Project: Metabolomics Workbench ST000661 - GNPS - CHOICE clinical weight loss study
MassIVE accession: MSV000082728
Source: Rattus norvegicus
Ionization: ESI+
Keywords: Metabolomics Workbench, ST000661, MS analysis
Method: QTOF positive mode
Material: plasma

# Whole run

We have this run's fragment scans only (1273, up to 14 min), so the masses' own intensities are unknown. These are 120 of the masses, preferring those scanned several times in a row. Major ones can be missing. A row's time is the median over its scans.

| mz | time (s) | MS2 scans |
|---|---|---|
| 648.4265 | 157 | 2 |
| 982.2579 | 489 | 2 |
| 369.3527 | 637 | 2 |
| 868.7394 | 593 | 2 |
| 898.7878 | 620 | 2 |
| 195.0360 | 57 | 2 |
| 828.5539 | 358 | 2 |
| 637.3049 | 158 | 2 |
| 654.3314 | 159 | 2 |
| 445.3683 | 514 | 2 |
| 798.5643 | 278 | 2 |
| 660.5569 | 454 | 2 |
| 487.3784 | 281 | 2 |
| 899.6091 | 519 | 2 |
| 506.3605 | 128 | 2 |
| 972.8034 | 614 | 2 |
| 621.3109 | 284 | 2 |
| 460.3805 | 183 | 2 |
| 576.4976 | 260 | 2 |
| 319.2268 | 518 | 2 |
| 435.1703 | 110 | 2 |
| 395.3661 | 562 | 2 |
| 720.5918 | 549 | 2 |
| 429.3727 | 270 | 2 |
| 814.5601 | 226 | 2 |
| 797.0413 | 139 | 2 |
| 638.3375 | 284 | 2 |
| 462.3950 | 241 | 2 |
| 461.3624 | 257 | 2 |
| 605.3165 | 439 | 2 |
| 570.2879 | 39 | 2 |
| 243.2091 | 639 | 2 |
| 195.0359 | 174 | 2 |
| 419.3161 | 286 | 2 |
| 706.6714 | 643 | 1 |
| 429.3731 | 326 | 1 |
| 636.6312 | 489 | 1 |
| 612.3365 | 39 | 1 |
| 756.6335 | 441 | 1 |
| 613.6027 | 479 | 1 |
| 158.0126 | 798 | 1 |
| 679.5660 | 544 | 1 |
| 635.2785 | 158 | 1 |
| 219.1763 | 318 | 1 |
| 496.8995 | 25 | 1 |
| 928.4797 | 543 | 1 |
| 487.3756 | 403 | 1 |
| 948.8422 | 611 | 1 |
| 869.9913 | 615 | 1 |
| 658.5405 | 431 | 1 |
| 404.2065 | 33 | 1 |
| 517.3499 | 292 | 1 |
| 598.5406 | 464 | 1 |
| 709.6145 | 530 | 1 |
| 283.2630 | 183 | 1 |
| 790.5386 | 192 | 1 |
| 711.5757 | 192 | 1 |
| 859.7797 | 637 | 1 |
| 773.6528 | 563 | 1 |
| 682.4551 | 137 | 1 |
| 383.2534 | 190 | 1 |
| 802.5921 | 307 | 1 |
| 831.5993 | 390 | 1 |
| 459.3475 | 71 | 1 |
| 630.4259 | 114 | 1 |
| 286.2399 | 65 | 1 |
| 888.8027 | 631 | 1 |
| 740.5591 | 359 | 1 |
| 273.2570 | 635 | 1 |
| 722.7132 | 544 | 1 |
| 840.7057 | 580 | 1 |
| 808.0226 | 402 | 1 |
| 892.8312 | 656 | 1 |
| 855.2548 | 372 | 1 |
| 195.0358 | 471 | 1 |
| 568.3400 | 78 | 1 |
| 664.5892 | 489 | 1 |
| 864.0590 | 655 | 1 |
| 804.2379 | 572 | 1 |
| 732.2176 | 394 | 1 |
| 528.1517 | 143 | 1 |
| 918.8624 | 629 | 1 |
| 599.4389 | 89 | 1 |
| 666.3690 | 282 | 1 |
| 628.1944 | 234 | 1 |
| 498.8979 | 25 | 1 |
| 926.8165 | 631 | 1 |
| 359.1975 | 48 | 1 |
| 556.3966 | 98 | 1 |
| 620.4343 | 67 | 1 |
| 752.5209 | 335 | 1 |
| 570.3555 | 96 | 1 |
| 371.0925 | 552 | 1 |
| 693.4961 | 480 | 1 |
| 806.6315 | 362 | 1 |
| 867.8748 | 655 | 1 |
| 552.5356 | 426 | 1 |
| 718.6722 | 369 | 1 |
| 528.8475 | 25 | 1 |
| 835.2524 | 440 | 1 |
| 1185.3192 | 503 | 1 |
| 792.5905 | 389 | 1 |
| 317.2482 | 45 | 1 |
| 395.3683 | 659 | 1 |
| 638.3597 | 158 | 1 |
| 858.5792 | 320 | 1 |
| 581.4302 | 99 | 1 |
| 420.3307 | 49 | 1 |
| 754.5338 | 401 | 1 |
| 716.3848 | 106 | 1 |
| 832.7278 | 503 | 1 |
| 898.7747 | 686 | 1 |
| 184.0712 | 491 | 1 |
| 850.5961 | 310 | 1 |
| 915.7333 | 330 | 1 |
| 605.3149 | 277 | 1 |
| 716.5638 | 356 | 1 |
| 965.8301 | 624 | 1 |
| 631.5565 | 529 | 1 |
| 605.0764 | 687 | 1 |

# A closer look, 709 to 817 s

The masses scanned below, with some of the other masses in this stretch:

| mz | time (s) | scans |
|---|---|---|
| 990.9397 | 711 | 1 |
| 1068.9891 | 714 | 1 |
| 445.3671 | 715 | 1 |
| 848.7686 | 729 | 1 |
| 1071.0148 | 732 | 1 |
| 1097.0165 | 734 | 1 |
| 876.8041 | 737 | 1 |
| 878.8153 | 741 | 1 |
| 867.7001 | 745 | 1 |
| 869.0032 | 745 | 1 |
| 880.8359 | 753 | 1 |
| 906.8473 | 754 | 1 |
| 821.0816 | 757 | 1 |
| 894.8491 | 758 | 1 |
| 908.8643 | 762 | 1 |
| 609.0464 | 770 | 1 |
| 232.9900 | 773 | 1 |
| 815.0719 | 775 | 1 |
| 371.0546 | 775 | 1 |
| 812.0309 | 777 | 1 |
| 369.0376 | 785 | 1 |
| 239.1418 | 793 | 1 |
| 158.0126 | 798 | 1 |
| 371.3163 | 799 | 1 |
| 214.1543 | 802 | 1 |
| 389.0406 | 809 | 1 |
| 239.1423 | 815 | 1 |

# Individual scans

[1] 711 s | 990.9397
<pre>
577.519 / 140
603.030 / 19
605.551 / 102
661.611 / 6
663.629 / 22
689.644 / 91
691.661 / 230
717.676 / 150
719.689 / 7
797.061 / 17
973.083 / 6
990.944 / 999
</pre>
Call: [M+NH4]+ of TG 60:1, C63H120O6 (rule-based lipid annotation).
Peak assignments:
  577.519 = C37H69O4+
  605.551 = C39H73O4+
  663.629 = C43H83O4+
  689.644 = C45H85O4+
  691.661 = C45H87O4+
  717.676 = C47H89O4+
  990.944 = C63H124NO6+ precursor

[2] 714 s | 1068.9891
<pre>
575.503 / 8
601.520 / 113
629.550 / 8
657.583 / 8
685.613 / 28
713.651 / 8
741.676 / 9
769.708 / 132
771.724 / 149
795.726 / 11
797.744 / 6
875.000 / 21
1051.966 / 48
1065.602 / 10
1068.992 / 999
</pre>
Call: C69H130NO6+; most likely C69H126O6 as [M+NH4]+. No structure assigned. Likely class: Glycerolipids.
Peak assignments:
  601.520 = C39H69O4+
  629.550 = C41H73O4+
  657.583 = C43H77O4+
  685.613 = C45H81O4+
  741.676 = C49H89O4+
  769.708 = C51H93O4+
  771.724 = C51H95O4+
  795.726 = C53H95O4+
  1051.966 = C69H127O6+ (NH3 lost)
  1068.992 = C69H130NO6+ precursor

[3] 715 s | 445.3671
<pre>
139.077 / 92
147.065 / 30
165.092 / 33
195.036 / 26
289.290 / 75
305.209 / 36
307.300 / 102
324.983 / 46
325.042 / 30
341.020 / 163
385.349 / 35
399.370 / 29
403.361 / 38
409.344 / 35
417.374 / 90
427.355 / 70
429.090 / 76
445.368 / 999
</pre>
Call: Likely siloxane background ion. This scan alone may not settle the call.

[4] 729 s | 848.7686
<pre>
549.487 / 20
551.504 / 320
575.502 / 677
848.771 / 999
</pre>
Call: [M+NH4]+ of TG 50:2, C53H98O6 (rule-based lipid annotation).
Peak assignments:
  551.504 = C35H67O4+
  575.502 = C37H67O4+
  848.771 = C53H102NO6+ precursor

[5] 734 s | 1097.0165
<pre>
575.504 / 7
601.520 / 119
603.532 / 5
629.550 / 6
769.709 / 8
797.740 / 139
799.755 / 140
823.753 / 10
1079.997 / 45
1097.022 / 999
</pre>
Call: C71H134NO6+; most likely C71H130O6 as [M+NH4]+. No structure assigned.
Peak assignments:
  629.550 = C41H73O4+
  769.709 = C51H93O4+
  797.740 = C53H97O4+
  799.755 = C53H99O4+
  823.753 = C55H99O4+
  1079.997 = C71H131O6+ (NH3 lost)
  1097.022 = C71H134NO6+ precursor

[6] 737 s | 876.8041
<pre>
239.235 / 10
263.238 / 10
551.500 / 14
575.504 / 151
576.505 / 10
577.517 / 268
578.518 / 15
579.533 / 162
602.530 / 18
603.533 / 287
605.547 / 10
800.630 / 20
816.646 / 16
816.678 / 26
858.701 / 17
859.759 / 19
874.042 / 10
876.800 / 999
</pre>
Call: triacylglycerol; TG 52:2; C55H102O6; [M+NH4]+.
Peak assignments:
  575.504 = C37H67O4+
  579.533 = C37H71O4+
  603.533 = C39H71O4+
  876.800 = C55H106NO6+ precursor

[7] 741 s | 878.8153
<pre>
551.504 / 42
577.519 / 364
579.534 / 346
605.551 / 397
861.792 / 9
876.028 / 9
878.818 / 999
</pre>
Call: triacylglycerol; TG 52:1; C55H104O6; [M+NH4]+.
Peak assignments:
  551.504 = C35H67O4+
  577.519 = C37H69O4+
  579.534 = C37H71O4+
  605.551 = C39H73O4+
  878.818 = C55H108NO6+ precursor

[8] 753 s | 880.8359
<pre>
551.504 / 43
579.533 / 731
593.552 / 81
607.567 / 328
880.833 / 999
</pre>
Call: [M+NH4]+ of TG 52:0, C55H106O6 (rule-based lipid annotation). Only the total of carbons and double bonds is known.
Peak assignments:
  551.504 = C35H67O4+
  579.533 = C37H71O4+
  593.552 = C38H73O4+
  607.567 = C39H75O4+
  880.833 = C55H110NO6+ precursor

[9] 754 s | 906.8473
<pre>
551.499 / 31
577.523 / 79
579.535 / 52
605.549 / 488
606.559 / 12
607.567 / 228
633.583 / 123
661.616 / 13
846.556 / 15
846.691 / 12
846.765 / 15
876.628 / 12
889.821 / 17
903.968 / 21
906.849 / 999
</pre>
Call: Lipid: TG 54:1 (C57H108O6, [M+NH4]+).
Peak assignments:
  579.535 = C37H71O4+
  605.549 = C39H73O4+
  607.567 = C39H75O4+
  633.583 = C41H77O4+
  906.849 = C57H112NO6+ precursor

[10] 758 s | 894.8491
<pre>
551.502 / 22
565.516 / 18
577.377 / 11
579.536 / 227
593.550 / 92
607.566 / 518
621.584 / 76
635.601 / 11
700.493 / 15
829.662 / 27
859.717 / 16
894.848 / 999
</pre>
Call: triacylglycerol; TG 53:0; C56H108O6; [M+NH4]+. Sum composition; the individual chains are not resolved.
Peak assignments:
  551.502 = C35H67O4+
  579.536 = C37H71O4+
  593.550 = C38H73O4+
  607.566 = C39H75O4+
  621.584 = C40H77O4+
  894.848 = C56H112NO6+ precursor

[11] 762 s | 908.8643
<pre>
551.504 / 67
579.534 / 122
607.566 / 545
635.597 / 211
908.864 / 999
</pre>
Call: Lipid: TG 54:0 (C57H110O6, [M+NH4]+). Sum composition; the individual chains are not resolved.
Peak assignments:
  551.504 = C35H67O4+
  579.534 = C37H71O4+
  607.566 = C39H75O4+
  635.597 = C41H79O4+
  908.864 = C57H114NO6+ precursor

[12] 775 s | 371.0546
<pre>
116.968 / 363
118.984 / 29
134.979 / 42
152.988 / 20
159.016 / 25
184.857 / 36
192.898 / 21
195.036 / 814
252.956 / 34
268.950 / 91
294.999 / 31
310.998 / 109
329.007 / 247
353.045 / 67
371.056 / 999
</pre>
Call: Likely metal adduct ion.

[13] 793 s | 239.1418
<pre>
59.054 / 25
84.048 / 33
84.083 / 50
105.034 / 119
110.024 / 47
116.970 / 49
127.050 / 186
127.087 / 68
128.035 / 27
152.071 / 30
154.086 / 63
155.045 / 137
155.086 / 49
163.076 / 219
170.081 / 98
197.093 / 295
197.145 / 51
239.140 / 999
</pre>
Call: Small ions: 127.087 C6H11N2O+.

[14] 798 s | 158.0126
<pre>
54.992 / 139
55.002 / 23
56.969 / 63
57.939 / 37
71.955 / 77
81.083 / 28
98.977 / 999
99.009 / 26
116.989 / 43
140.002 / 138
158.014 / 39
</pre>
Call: Likely inorganic or metal-containing ion.

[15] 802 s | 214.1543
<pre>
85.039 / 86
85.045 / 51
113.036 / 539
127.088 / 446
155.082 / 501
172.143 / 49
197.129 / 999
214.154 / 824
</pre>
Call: Tentative composition C10H20N3O2+.
Peak assignments:
  85.039 = C3H5N2O+ (C7H15NO lost)
  155.082 = C7H11N2O2+ (C3H9N lost)
  197.129 = C10H17N2O2+ (NH3 lost)
  214.154 = C10H20N3O2+ precursor

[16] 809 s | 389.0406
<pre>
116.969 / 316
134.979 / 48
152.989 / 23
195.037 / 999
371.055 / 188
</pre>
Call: Candidate ion formulas, none certain: C15H12F3N2O5S+, score 0.18.

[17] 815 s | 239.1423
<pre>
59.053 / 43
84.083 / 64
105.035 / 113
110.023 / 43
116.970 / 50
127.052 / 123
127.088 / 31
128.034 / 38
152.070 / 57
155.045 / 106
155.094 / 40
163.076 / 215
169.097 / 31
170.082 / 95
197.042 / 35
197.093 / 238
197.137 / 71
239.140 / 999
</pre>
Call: Unassigned.

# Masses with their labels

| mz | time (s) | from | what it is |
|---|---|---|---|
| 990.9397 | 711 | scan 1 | TG 60:1, C63H120O6 [M+NH4]+ |
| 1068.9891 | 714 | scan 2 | probably C69H126O6 [M+NH4]+ |
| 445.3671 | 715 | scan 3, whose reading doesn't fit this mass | not assigned |
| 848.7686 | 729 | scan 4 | TG 50:2, C53H98O6 [M+NH4]+ |
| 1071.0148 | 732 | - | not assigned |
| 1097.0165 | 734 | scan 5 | probably C71H130O6 [M+NH4]+ |
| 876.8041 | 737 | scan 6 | TG 52:2, C55H102O6 [M+NH4]+ |
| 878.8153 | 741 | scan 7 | TG 52:1, C55H104O6 [M+NH4]+ |
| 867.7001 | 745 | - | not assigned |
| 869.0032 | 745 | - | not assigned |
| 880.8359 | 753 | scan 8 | TG 52:0, C55H106O6 [M+NH4]+ |
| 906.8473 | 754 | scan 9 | TG 54:1, C57H108O6 [M+NH4]+ |
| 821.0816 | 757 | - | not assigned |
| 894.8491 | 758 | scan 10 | TG 53:0, C56H108O6 [M+NH4]+ |
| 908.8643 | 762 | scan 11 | TG 54:0, C57H110O6 [M+NH4]+ |
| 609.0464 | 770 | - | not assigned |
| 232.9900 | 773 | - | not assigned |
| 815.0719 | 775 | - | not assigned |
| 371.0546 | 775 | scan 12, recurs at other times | probably a metal adduct ion (perhaps background, or a peak's tail) |
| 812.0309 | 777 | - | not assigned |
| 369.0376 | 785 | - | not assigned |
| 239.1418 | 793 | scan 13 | not assigned |
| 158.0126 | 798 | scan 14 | probably an inorganic or metal-containing ion |
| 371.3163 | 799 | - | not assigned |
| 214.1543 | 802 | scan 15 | tentatively C10H20N3O2+ |
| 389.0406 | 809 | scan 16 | not assigned |
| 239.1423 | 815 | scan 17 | not assigned |